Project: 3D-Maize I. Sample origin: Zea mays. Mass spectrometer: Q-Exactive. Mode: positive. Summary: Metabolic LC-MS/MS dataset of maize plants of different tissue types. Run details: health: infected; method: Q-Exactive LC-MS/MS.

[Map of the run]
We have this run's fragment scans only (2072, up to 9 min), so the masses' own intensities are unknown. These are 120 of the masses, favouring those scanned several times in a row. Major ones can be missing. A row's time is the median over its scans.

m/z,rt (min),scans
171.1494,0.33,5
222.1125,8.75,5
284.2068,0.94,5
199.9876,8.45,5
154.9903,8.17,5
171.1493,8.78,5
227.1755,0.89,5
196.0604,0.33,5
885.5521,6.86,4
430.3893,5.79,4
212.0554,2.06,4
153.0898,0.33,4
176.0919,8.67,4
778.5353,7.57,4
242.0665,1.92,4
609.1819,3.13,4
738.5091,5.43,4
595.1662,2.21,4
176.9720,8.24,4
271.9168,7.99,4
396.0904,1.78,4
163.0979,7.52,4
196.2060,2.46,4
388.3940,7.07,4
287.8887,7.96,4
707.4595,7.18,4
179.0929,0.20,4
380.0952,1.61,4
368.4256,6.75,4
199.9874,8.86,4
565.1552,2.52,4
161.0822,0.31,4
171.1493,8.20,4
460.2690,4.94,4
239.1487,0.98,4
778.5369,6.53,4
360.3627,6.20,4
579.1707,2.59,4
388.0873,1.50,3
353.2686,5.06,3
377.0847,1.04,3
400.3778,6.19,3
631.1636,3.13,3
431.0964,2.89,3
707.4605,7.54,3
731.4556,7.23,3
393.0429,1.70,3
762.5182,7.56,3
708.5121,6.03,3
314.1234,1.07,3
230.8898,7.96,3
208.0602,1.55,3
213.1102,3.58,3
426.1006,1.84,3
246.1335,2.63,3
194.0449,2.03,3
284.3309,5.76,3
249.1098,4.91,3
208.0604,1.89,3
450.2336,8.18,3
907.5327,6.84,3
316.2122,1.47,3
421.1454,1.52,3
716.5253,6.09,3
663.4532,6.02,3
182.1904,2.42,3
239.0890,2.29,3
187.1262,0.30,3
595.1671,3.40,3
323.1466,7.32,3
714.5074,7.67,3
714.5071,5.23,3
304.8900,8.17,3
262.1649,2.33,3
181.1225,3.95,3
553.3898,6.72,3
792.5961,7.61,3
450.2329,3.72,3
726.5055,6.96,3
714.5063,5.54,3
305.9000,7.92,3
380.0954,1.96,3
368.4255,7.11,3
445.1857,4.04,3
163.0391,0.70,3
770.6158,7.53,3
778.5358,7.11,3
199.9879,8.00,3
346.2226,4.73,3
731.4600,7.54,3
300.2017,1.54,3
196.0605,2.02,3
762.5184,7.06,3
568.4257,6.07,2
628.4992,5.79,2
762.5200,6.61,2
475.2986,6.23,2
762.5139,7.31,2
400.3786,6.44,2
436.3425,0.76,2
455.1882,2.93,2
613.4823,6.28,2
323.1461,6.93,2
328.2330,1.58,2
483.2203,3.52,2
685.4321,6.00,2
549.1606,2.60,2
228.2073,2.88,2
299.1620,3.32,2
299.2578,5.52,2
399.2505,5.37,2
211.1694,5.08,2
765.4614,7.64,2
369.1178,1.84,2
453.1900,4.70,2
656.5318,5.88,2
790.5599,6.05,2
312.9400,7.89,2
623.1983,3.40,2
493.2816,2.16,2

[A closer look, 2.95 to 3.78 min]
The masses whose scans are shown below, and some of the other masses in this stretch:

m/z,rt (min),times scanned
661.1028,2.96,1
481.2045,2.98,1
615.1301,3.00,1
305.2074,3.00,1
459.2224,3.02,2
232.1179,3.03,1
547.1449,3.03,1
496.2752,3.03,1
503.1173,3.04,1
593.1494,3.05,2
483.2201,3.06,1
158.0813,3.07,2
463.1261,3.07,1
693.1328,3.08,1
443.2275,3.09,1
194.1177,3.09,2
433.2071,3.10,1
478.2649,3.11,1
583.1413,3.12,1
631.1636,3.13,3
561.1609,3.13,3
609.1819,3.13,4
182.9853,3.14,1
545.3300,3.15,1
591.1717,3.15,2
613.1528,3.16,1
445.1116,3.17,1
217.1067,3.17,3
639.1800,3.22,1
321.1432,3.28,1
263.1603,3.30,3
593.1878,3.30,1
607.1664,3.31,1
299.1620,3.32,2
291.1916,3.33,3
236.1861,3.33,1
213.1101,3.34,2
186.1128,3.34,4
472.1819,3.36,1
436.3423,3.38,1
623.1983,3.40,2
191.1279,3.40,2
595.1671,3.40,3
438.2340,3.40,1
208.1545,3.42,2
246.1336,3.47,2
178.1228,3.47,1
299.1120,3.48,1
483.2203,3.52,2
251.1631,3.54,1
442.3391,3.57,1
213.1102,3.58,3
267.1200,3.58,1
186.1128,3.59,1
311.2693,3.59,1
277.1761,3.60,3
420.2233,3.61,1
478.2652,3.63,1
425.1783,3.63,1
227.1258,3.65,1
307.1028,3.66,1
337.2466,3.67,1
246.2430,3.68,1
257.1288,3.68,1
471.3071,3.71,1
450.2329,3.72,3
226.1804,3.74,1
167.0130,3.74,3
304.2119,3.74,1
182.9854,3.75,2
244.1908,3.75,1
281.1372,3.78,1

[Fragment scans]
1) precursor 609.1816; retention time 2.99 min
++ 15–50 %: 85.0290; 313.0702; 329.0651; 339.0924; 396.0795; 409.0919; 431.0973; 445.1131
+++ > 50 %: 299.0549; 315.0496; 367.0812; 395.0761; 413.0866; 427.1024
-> The ion is C28H33O15+. (p = 0.99). Class: Flavonoids.
Peaks: m/z 85.0290 C4H5O2+; m/z 299.0549 C16H11O6+; m/z 313.0702 C17H13O6+; m/z 315.0496 C16H11O7+; m/z 329.0651 C17H13O7+; m/z 339.0924 C12H19O11+; m/z 367.0812 C20H15O7+; m/z 413.0866 C21H17O9+; m/z 427.1024 C22H19O9+; m/z 431.0973 C21H19O10+; m/z 445.1131 C22H21O10+

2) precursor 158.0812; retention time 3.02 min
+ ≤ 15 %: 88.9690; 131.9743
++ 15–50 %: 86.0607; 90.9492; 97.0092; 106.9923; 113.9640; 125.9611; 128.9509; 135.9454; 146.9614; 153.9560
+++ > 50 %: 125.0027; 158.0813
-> The ion is C7H12NO3+. Another ion of the same compound would help confirm this. Much of the strong signal is not assigned to this ion.

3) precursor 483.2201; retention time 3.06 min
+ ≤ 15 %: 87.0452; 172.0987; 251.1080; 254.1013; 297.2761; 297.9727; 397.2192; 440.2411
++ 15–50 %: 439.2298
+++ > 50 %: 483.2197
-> Best ion formula, uncertain: C22H36NaO10+. (p = 0.58).
Peaks: m/z 251.1080 C17H15O2+; m/z 397.2192 C19H34NaO7+; m/z 439.2298 C21H36NaO8+; m/z 483.2197 C22H36NaO10+ (precursor)

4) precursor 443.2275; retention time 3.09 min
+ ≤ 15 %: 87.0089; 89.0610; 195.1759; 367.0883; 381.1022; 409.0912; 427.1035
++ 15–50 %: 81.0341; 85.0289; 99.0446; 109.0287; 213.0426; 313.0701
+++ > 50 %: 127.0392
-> Best ion formula, uncertain: C22H35O9+. (p = 0.80).
Peaks: m/z 81.0341 C5H5O+; m/z 85.0289 C4H5O2+; m/z 99.0446 C5H7O2+; m/z 109.0287 C6H5O2+; m/z 127.0392 C6H7O3+

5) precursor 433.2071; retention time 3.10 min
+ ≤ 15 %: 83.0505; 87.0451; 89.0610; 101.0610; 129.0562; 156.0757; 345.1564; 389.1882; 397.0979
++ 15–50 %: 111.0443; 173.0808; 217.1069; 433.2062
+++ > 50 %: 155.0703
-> C20H33O10+; most likely C20H32O10 as [M+H]+. No structure assigned. This scan alone may not settle the call. (p = 0.71).
Possible structures for C20H32O10 [M+H]+ (probability): 1,4,7,14,17,20-hexaoxacyclohexacosane-8,13,21,26-tetrone, O=C1CCCCC(=O)OCCOCCOC(=O)CCCCC(=O)OCCOCCO1: 21%; not listed: 79%
Peaks: m/z 111.0443 C6H7O2+; m/z 155.0703 C8H11O3+; m/z 173.0808 C8H13O4+; m/z 217.1069 C10H17O5+; m/z 433.2062 C20H33O10+ (precursor)

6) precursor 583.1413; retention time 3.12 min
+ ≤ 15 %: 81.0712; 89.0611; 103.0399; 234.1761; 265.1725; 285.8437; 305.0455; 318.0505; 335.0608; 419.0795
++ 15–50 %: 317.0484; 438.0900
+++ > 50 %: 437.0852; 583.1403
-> Likely Apimaysin, CC1OC(c2c(O)cc3oc(-c4ccc(O)cc4)cc(=O)c3c2O)C(OC2OC(C)C(O)C(O)C2O)C(O)C1=O or a close isomer (C27H28O13, [M+Na]+). (p = 0.79).
Possible structures for C27H28O13 [M+Na]+ (probability): Apimaysin, CC1OC(c2c(O)cc3oc(-c4ccc(O)cc4)cc(=O)c3c2O)C(OC2OC(C)C(O)C(O)C2O)C(O)C1=O: 34%; CC1OC(c2c(O)cc(O)c3c(=O)cc(-c4ccc(O)cc4)oc23)C(OC2OC(C)C(O)C(O)C2O)C(O)C1=O (in silico): 4%; not listed: 62%
Peaks: m/z 103.0399 C4H7O3+; m/z 317.0484 C10H14NaO10+; m/z 335.0608 C12H15O11+; m/z 419.0795 C14H20NaO13+; m/z 437.0852 C21H18NaO9+; m/z 583.1403 C27H28NaO13+ (precursor)

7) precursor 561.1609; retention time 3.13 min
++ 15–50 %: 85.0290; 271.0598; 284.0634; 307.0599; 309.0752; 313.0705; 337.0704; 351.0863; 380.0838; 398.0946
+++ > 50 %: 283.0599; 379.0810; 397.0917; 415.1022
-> Elutes with scan 6, and together they fit one molecule, C27H28O13, as [M+Na]+ there and [M+H]+ here. Going by this scan only: cassiaoccidentalin A, CC1OC(c2c(O)cc3oc(-c4ccc(O)cc4)cc(=O)c3c2O)C(OC2OC(C)C(O)C(O)C2O)C(=O)C1O or a close isomer (C27H28O13, [M+H]+). (p = 0.92). Class: Flavonoids.
Possible structures for C27H28O13 [M+H]+ (probability): cassiaoccidentalin A, CC1OC(c2c(O)cc3oc(-c4ccc(O)cc4)cc(=O)c3c2O)C(OC2OC(C)C(O)C(O)C2O)C(=O)C1O: 17%; CC1OC(c2c(O)cc(O)c3c(=O)cc(-c4ccc(O)cc4)oc23)C(OC2OC(C)C(O)C(O)C2O)C(=O)C1O: 4%; not listed: 79%
Peaks: m/z 85.0290 C4H5O2+; m/z 271.0598 C15H11O5+; m/z 283.0599 C16H11O5+; m/z 307.0599 C18H11O5+; m/z 309.0752 C18H13O5+; m/z 313.0705 C17H13O6+; m/z 337.0704 C19H13O6+; m/z 351.0863 C20H15O6+; m/z 379.0810 C21H15O7+; m/z 397.0917 C21H17O8+; m/z 415.1022 C21H19O9+

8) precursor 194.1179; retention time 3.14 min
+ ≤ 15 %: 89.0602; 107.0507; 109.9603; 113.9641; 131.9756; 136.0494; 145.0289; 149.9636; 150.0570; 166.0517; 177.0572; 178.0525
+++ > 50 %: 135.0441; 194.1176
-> The ion is C11H16NO2+. This scan alone may not settle the call. (p = 0.96).
Peaks: m/z 135.0441 C8H7O2+; m/z 194.1176 C11H16NO2+ (precursor)

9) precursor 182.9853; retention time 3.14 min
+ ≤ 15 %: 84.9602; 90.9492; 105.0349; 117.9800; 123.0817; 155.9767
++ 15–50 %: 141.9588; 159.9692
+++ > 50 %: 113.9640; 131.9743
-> Likely inorganic or metal-containing ion. (p = 0.80)

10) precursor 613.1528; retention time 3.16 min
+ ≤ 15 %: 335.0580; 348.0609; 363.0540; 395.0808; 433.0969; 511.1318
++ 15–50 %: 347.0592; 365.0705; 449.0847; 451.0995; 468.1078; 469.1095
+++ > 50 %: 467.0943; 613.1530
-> [M+Na]+ of C28H30O14; a weak lead is COc1ccc(-c2cc(=O)c3c(O)c(C4OC(C)C(O)C(=O)C4OC4OC(C)C(O)C(O)C4O)c(O)cc3o2)cc1O or something close to it. (p = 0.51).
Peaks: m/z 335.0580 C10H16NaO11+; m/z 347.0592 C11H16NaO11+; m/z 363.0540 C11H16NaO12+; m/z 449.0847 C22H18NaO9+; m/z 451.0995 C22H20NaO9+; m/z 467.0943 C22H20NaO10+; m/z 469.1095 C22H22NaO10+; m/z 613.1530 C28H30NaO14+ (precursor)

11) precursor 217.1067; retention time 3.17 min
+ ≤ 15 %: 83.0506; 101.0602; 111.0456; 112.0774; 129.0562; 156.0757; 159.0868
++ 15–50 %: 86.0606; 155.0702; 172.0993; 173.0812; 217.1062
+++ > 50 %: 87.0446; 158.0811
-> Best ion formula, uncertain: C9H14N4NaO+. The call may need more than this one scan.

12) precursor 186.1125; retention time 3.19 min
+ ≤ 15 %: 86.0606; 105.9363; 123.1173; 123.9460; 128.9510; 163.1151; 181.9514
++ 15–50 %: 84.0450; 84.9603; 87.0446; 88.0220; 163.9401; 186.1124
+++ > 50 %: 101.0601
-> Best ion formula, uncertain: C9H16NO3+. (p = 0.78).
Peaks: m/z 84.0450 C4H6NO+; m/z 86.0606 C4H8NO+; m/z 87.0446 C4H7O2+; m/z 101.0601 C5H9O2+; m/z 186.1124 C9H16NO3+ (precursor)

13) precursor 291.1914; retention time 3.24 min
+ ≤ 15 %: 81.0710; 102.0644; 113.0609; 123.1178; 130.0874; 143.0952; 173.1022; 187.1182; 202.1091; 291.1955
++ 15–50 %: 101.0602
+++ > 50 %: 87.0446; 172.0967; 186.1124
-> Tentative formulas, best first: C13H27N2O5+ 0.46. Small ions: 101.0602 C5H9O2+, 87.0446 C4H7O2+.

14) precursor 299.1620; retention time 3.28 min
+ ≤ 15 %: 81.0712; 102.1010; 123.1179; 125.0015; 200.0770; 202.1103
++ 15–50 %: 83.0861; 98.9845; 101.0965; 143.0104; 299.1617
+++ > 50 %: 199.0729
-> Likely Bis(2-butoxyethyl) hydrogen phosphate, CCCCOCCOP(=O)(O)OCCOCCCC (C12H27O6P, [M+H]+). (p = 0.78). Class: Organic phosphoric acids and derivatives.
Possible structures for C12H27O6P [M+H]+ (probability): Bis(2-butoxyethyl) hydrogen phosphate, CCCCOCCOP(=O)(O)OCCOCCCC: 78%; not listed: 22%
Peaks: m/z 83.0861 C6H11+; m/z 98.9845 H4O4P+; m/z 101.0965 C6H13O+ from *CCOCCCC; m/z 143.0104 C2H8O5P+; m/z 199.0729 C6H16O5P+ from *OP(=O)(O)OCCOCCCC; m/z 299.1617 C12H28O6P+ (precursor)

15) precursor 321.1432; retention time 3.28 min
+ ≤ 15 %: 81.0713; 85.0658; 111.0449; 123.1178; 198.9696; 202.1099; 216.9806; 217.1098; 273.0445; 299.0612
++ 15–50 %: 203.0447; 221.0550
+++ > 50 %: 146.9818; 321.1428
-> Appears at about the same time as scan 14, and the two masses fit one molecule, C12H27O6P, as [M+H]+ there and [M+Na]+ here. Tentatively Bis(2-butoxyethyl) hydrogen phosphate, CCCCOCCOP(=O)(O)OCCOCCCC (C12H27O6P, [M+Na]+). This scan alone may not settle the call. (p = 0.69).
Possible structures for C12H27O6P [M+Na]+ (probability): Bis(2-butoxyethyl) hydrogen phosphate, CCCCOCCOP(=O)(O)OCCOCCCC: 69%; not listed: 31%
Peaks: m/z 85.0658 C5H9O+; m/z 111.0449 C6H7O2+; m/z 123.1178 C9H15+; m/z 146.9818 C2H5NaO4P+; m/z 203.0447 C6H13NaO4P+; m/z 221.0550 C6H15NaO5P+; m/z 321.1428 C12H27NaO6P+ (precursor)

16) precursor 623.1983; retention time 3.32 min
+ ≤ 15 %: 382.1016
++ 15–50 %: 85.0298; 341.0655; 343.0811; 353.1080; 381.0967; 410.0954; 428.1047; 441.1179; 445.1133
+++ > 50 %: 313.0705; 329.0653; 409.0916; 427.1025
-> C29H35O15+; most likely C29H34O15 as [M+H]+. No structure assigned. (p = 0.92). Class: Flavonoids.
Peaks: m/z 313.0705 C17H13O6+; m/z 329.0653 C17H13O7+; m/z 341.0655 C18H13O7+; m/z 343.0811 C18H15O7+; m/z 353.1080 C13H21O11+; m/z 381.0967 C21H17O7+; m/z 427.1025 C22H19O9+; m/z 441.1179 C23H21O9+; m/z 445.1133 C22H21O10+

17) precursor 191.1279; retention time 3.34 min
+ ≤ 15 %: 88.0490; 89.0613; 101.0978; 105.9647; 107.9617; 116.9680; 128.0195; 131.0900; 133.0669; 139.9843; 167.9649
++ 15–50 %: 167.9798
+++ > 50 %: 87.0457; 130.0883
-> C9H19O4+; most likely C9H18O4 as [M+H]+. No structure assigned. Much of the strong signal is not assigned to this ion.

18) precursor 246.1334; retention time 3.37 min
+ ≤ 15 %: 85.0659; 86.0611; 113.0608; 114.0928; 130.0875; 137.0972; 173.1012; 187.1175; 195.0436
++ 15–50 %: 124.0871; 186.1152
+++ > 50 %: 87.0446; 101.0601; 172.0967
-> Best ion formula, uncertain: C11H20NO5+. Another ion of the same compound would help confirm this. (p = 0.77).
Peaks: m/z 87.0446 C4H7O2+; m/z 101.0601 C5H9O2+; m/z 172.0967 C8H14NO3+

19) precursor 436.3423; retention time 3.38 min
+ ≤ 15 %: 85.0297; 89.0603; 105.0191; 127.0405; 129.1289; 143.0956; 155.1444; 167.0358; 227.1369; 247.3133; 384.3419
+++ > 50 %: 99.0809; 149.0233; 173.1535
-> C26H46NO4+; most likely C26H42O4 as [M+NH4]+. No structure assigned. (p = 0.79).
Peaks: m/z 99.0809 C6H11O+; m/z 149.0233 C8H5O3+; m/z 173.1535 C10H21O2+

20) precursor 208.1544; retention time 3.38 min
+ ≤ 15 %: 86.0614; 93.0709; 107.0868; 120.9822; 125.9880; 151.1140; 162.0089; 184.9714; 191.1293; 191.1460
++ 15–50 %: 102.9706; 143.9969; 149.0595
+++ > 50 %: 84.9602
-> Elutes with scan 17, and together they fit one molecule, C9H18O4, as [M+H]+ there and [M+NH4]+ here. So this ion is probably C9H22NO4+.

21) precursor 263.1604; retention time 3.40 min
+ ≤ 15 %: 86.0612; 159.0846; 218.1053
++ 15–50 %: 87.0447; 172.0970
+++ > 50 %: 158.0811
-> Best ion formula, uncertain: C11H23N2O5+. (p = 0.80).
Possible structures (probability): NCCOCCOCCNC(=O)CCCC(=O)O as [M+H]+: 6%; 2-(butanoylamino)-5-ethoxy-5-oxopentanoic acid, CCCC(=O)NC(CCC(=O)OCC)C(=O)O as [M+NH4]+: 6%; not listed: 88%
Peaks: m/z 87.0447 C4H7O2+; m/z 158.0811 C7H12NO3+; m/z 172.0970 C8H14NO3+

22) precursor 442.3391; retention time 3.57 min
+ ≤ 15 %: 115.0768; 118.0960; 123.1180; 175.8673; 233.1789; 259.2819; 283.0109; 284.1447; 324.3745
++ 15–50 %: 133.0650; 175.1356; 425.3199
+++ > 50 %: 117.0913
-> Best ion formula, uncertain: C21H48NO8+. This scan alone may not settle the call. (p = 0.81).
Peaks: m/z 117.0913 C6H13O2+; m/z 133.0650 C9H9O+; m/z 175.1356 C12H17N+•

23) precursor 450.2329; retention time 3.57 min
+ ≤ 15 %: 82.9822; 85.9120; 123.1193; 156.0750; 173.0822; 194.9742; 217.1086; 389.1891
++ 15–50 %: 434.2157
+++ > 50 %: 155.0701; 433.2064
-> Likely 1,4,7,14,17,20-hexaoxacyclohexacosane-8,13,21,26-tetrone, O=C1CCCCC(=O)OCCOCCOC(=O)CCCCC(=O)OCCOCCO1 (C20H32O10, [M+NH4]+). (p = 0.72). Class: Carboxylic acids and derivatives.
Possible structures for C20H32O10 [M+NH4]+ (probability): 1,4,7,14,17,20-hexaoxacyclohexacosane-8,13,21,26-tetrone, O=C1CCCCC(=O)OCCOCCOC(=O)CCCCC(=O)OCCOCCO1: 72%; not listed: 28%
Peaks: m/z 155.0701 C8H11O3+; m/z 433.2064 C20H33O10+; m/z 434.2157 C20H34O10+•

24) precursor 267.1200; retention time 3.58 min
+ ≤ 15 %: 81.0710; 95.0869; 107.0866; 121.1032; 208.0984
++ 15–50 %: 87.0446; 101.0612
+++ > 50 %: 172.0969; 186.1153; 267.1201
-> Small ions: 172.0969 C8H14NO3+, 87.0446 C4H7O2+.

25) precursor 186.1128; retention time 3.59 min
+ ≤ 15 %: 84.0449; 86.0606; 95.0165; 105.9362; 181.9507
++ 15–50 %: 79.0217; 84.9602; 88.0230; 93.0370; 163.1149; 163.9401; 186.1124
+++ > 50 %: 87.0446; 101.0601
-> Best ion formula, uncertain: C9H16NO3+. (p = 0.78).
Peaks: m/z 84.0449 C4H6NO+; m/z 86.0606 C4H8NO+; m/z 87.0446 C4H7O2+; m/z 101.0601 C5H9O2+; m/z 186.1124 C9H16NO3+ (precursor)

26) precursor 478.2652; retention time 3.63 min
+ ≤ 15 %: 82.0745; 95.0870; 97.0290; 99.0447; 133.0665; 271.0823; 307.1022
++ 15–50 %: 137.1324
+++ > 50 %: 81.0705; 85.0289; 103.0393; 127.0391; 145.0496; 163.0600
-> [M+NH4]+ of C22H36O10; a weak lead is C=CC(C)(CCC=C(C)C)OC1OC(COC(=O)CC(C)(O)CC(=O)O)C(O)C(O)C1O or something close to it. (p = 0.51). Class: Saccharolipids.
Possible structures for C22H36O10 [M+NH4]+ (probability): C=CC(C)(CCC=C(C)C)OC1OC(COC(=O)CC(C)(O)CC(=O)O)C(O)C(O)C1O: 37%; CC(C)=CCCC(C)=CCOC1OC(COC(=O)CC(C)(O)CC(=O)O)C(O)C(O)C1O (in silico): 3%; not listed: 60%
Peaks: m/z 81.0705 C6H9+; m/z 85.0289 C4H5O2+; m/z 97.0290 C5H5O2+; m/z 99.0447 C5H7O2+; m/z 103.0393 C4H7O3+; m/z 127.0391 C6H7O3+; m/z 137.1324 C10H17+; m/z 145.0496 C6H9O4+; m/z 163.0600 C6H11O5+; m/z 307.1022 C12H19O9+

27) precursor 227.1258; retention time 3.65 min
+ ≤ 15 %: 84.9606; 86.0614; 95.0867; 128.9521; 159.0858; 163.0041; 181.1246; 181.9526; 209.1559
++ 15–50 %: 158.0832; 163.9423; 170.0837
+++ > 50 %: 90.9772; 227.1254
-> Best ion formula, uncertain: C10H20NaO4+. The call may need more than this one scan. Much of the strong signal is not assigned to this ion.

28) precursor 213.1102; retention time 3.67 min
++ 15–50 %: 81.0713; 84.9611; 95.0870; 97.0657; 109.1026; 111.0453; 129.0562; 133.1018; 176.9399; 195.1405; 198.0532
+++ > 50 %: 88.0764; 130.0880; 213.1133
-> Small ions: 88.0764 C4H10NO+.

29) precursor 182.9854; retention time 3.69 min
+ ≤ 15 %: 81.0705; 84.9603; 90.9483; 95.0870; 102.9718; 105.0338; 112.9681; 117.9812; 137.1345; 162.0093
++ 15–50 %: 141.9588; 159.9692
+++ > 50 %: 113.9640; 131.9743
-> Likely inorganic or metal-containing ion. (p = 0.80)

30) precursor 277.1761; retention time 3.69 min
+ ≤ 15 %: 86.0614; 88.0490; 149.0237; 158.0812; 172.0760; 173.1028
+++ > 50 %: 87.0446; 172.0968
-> Best ion formula, uncertain: C12H25N2O5+. (p = 0.90).
Peaks: m/z 87.0446 C4H7O2+; m/z 149.0237 C8H5O3+; m/z 158.0812 C7H12NO3+; m/z 172.0968 C8H14NO3+

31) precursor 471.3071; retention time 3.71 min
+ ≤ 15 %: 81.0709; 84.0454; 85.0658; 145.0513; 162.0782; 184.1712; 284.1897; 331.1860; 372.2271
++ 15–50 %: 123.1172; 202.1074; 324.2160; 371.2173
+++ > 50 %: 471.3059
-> Best ion formula, uncertain: C24H43N2O7+. (p = 0.78).
Peaks: m/z 81.0709 C6H9+; m/z 84.0454 C4H6NO+; m/z 85.0658 C5H9O+; m/z 123.1172 C9H15+; m/z 162.0782 C9H10N2O+•; m/z 202.1074 C9H16NO4+; m/z 324.2160 C18H30NO4+; m/z 331.1860 C15H27N2O6+; m/z 371.2173 C18H31N2O6+; m/z 372.2271 C18H32N2O6+•; m/z 471.3059 C24H43N2O7+ (precursor)

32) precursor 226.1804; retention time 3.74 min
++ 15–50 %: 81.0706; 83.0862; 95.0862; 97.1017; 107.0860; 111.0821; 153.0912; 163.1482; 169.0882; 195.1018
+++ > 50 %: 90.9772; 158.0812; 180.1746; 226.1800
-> The ion is C13H24NO2+. This scan alone may not settle the call. Much of the strong signal is not assigned to this ion.

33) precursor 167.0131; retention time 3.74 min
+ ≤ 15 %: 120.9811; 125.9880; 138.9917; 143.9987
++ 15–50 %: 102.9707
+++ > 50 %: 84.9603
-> Likely inorganic or metal-containing ion. (p = 0.80)

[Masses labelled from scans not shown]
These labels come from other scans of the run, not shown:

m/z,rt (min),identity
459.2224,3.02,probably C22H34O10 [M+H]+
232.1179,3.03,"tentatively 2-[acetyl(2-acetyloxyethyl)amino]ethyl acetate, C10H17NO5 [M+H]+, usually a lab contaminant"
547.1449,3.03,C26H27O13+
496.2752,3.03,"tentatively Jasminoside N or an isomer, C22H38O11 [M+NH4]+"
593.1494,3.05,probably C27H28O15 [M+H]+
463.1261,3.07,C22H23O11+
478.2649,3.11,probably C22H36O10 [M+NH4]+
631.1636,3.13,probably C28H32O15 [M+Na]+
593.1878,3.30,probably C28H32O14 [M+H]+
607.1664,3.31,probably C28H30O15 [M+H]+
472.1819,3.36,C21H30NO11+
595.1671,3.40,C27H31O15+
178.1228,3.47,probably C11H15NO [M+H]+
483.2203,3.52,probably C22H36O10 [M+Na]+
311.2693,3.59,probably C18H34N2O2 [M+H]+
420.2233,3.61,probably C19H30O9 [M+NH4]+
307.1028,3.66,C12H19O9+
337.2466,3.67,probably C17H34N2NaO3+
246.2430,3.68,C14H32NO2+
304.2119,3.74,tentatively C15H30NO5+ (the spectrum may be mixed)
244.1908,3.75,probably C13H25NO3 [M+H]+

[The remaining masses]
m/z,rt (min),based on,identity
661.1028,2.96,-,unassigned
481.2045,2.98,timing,probably [M+Na]+ of the molecule that gives 459.2224 (C22H34O10)
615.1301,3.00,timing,probably [M+Na]+ of the molecule that gives 593.1494 (C27H28O15)
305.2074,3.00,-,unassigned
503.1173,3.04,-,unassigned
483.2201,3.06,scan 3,tentatively C22H36NaO10+
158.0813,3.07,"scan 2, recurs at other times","probably C7H12NO3+ (the spectrum may be mixed) (perhaps background, or a peak's tail)"
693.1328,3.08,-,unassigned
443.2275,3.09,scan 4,tentatively C22H35O9+
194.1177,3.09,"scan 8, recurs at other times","probably C11H16NO2+ (perhaps background, or a peak's tail)"
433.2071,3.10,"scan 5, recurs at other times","probably C20H32O10 [M+H]+ (perhaps background, or a peak's tail)"
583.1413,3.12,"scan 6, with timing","likely Apimaysin or an isomer, C27H28O13 [M+Na]+, though it may just be [M+Na]+ of the molecule that gives 561.1609 (cassiaoccidentalin A or an isomer)"
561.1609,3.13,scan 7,"cassiaoccidentalin A or an isomer, C27H28O13 [M+H]+"
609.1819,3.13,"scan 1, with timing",probably [M+H]+ of the molecule that gives 631.1636 (C28H32O15)
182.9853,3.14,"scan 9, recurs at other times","probably an inorganic or metal-containing ion (perhaps background, or a peak's tail)"
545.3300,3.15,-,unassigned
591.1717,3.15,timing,probably [M+H]+ of the molecule that gives 613.1528 (C28H30O14)
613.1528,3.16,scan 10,"tentatively COc1ccc(-c2cc(=O)c3c(O)c(C4OC(C)C(O)C(=O)C4OC4OC(C)C(O)C(O)C4O)c(O)cc3o2)cc1O or an isomer, C28H30O14 [M+Na]+"
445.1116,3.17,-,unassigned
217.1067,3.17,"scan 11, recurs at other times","tentatively C9H14N4NaO+ (perhaps background, or a peak's tail)"
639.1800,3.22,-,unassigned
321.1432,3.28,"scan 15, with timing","probably [M+Na]+ of the molecule that gives 299.1620 (likely Bis(2-butoxyethyl) hydrogen phosphate), usually a lab contaminant"
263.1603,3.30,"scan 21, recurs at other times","tentatively C11H23N2O5+ (perhaps background, or a peak's tail)"
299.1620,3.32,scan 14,"likely Bis(2-butoxyethyl) hydrogen phosphate, C12H27O6P [M+H]+, usually a lab contaminant"
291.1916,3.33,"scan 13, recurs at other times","unassigned (perhaps background, or a peak's tail)"
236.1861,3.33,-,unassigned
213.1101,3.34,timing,probably [M+Na]+ of the molecule that gives 191.1279 (C9H18O4)
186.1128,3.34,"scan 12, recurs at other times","tentatively C9H16NO3+ (perhaps background, or a peak's tail)"
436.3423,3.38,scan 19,probably C26H42O4 [M+NH4]+
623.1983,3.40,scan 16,probably C29H34O15 [M+H]+
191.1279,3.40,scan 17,probably C9H18O4 [M+H]+ (the spectrum may be mixed)
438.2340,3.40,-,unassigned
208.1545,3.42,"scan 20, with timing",probably [M+NH4]+ of the molecule that gives 191.1279 (C9H18O4)
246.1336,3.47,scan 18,tentatively C11H20NO5+
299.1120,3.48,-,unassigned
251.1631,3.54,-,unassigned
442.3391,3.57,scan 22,tentatively C21H48NO8+
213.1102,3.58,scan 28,unassigned
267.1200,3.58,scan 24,unassigned
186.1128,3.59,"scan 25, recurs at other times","tentatively C9H16NO3+ (perhaps background, or a peak's tail)"
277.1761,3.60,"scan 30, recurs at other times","tentatively C12H25N2O5+ (perhaps background, or a peak's tail)"
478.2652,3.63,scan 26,"tentatively C=CC(C)(CCC=C(C)C)OC1OC(COC(=O)CC(C)(O)CC(=O)O)C(O)C(O)C1O or an isomer, C22H36O10 [M+NH4]+"
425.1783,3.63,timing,probably [M+Na]+ of the molecule that gives 420.2233 (C19H30O9)
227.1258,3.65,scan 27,tentatively C10H20NaO4+ (the spectrum may be mixed)
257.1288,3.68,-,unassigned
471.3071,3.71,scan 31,tentatively C24H43N2O7+
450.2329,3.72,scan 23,"likely 1,4,7,14,17,20-hexaoxacyclohexacosane-8,13,21,26-tetrone, C20H32O10 [M+NH4]+, usually a lab contaminant"
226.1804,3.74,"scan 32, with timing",probably [M+H-H2O]+ of the molecule that gives 244.1908 (C13H25NO3)
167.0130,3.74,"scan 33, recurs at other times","probably an inorganic or metal-containing ion (perhaps background, or a peak's tail)"
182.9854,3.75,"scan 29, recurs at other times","probably an inorganic or metal-containing ion (perhaps background, or a peak's tail)"
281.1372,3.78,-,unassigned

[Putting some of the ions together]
- At 3.02 min, 2 masses probably come from one molecule, C22H34O10: 459.2224 [M+H]+ and 481.2045 [M+Na]+.
- At 3.05 min, 2 masses probably come from one molecule, C27H28O15: 593.1494 [M+H]+ and 615.1301 [M+Na]+.
- At 3.13 min, 2 masses probably come from one molecule, C28H32O15: 631.1636 [M+Na]+ and 609.1819 [M+H]+.
- At 3.16 min, 2 masses probably come from one molecule, tentatively COc1ccc(-c2cc(=O)c3c(O)c(C4OC(C)C(O)C(=O)C4OC4OC(C)C(O)C(O)C4O)c(O)cc3o2)cc1O or an isomer (C28H30O14): 613.1528 [M+Na]+ and 591.1717 [M+H]+.
- At 3.32 min, 2 masses probably come from one molecule, likely Bis(2-butoxyethyl) hydrogen phosphate (C12H27O6P), usually a lab contaminant: 299.1620 [M+H]+ and 321.1432 [M+Na]+.
- At 3.40 min, 3 masses probably come from one molecule, C9H18O4: 191.1279 [M+H]+, 213.1101 [M+Na]+ and 208.1545 [M+NH4]+.
- At 3.61 min, 2 masses probably come from one molecule, C19H30O9: 420.2233 [M+NH4]+ and 425.1783 [M+Na]+.
- At 3.75 min, 2 masses probably come from one molecule, C13H25NO3: 244.1908 [M+H]+ and 226.1804 [M+H-H2O]+.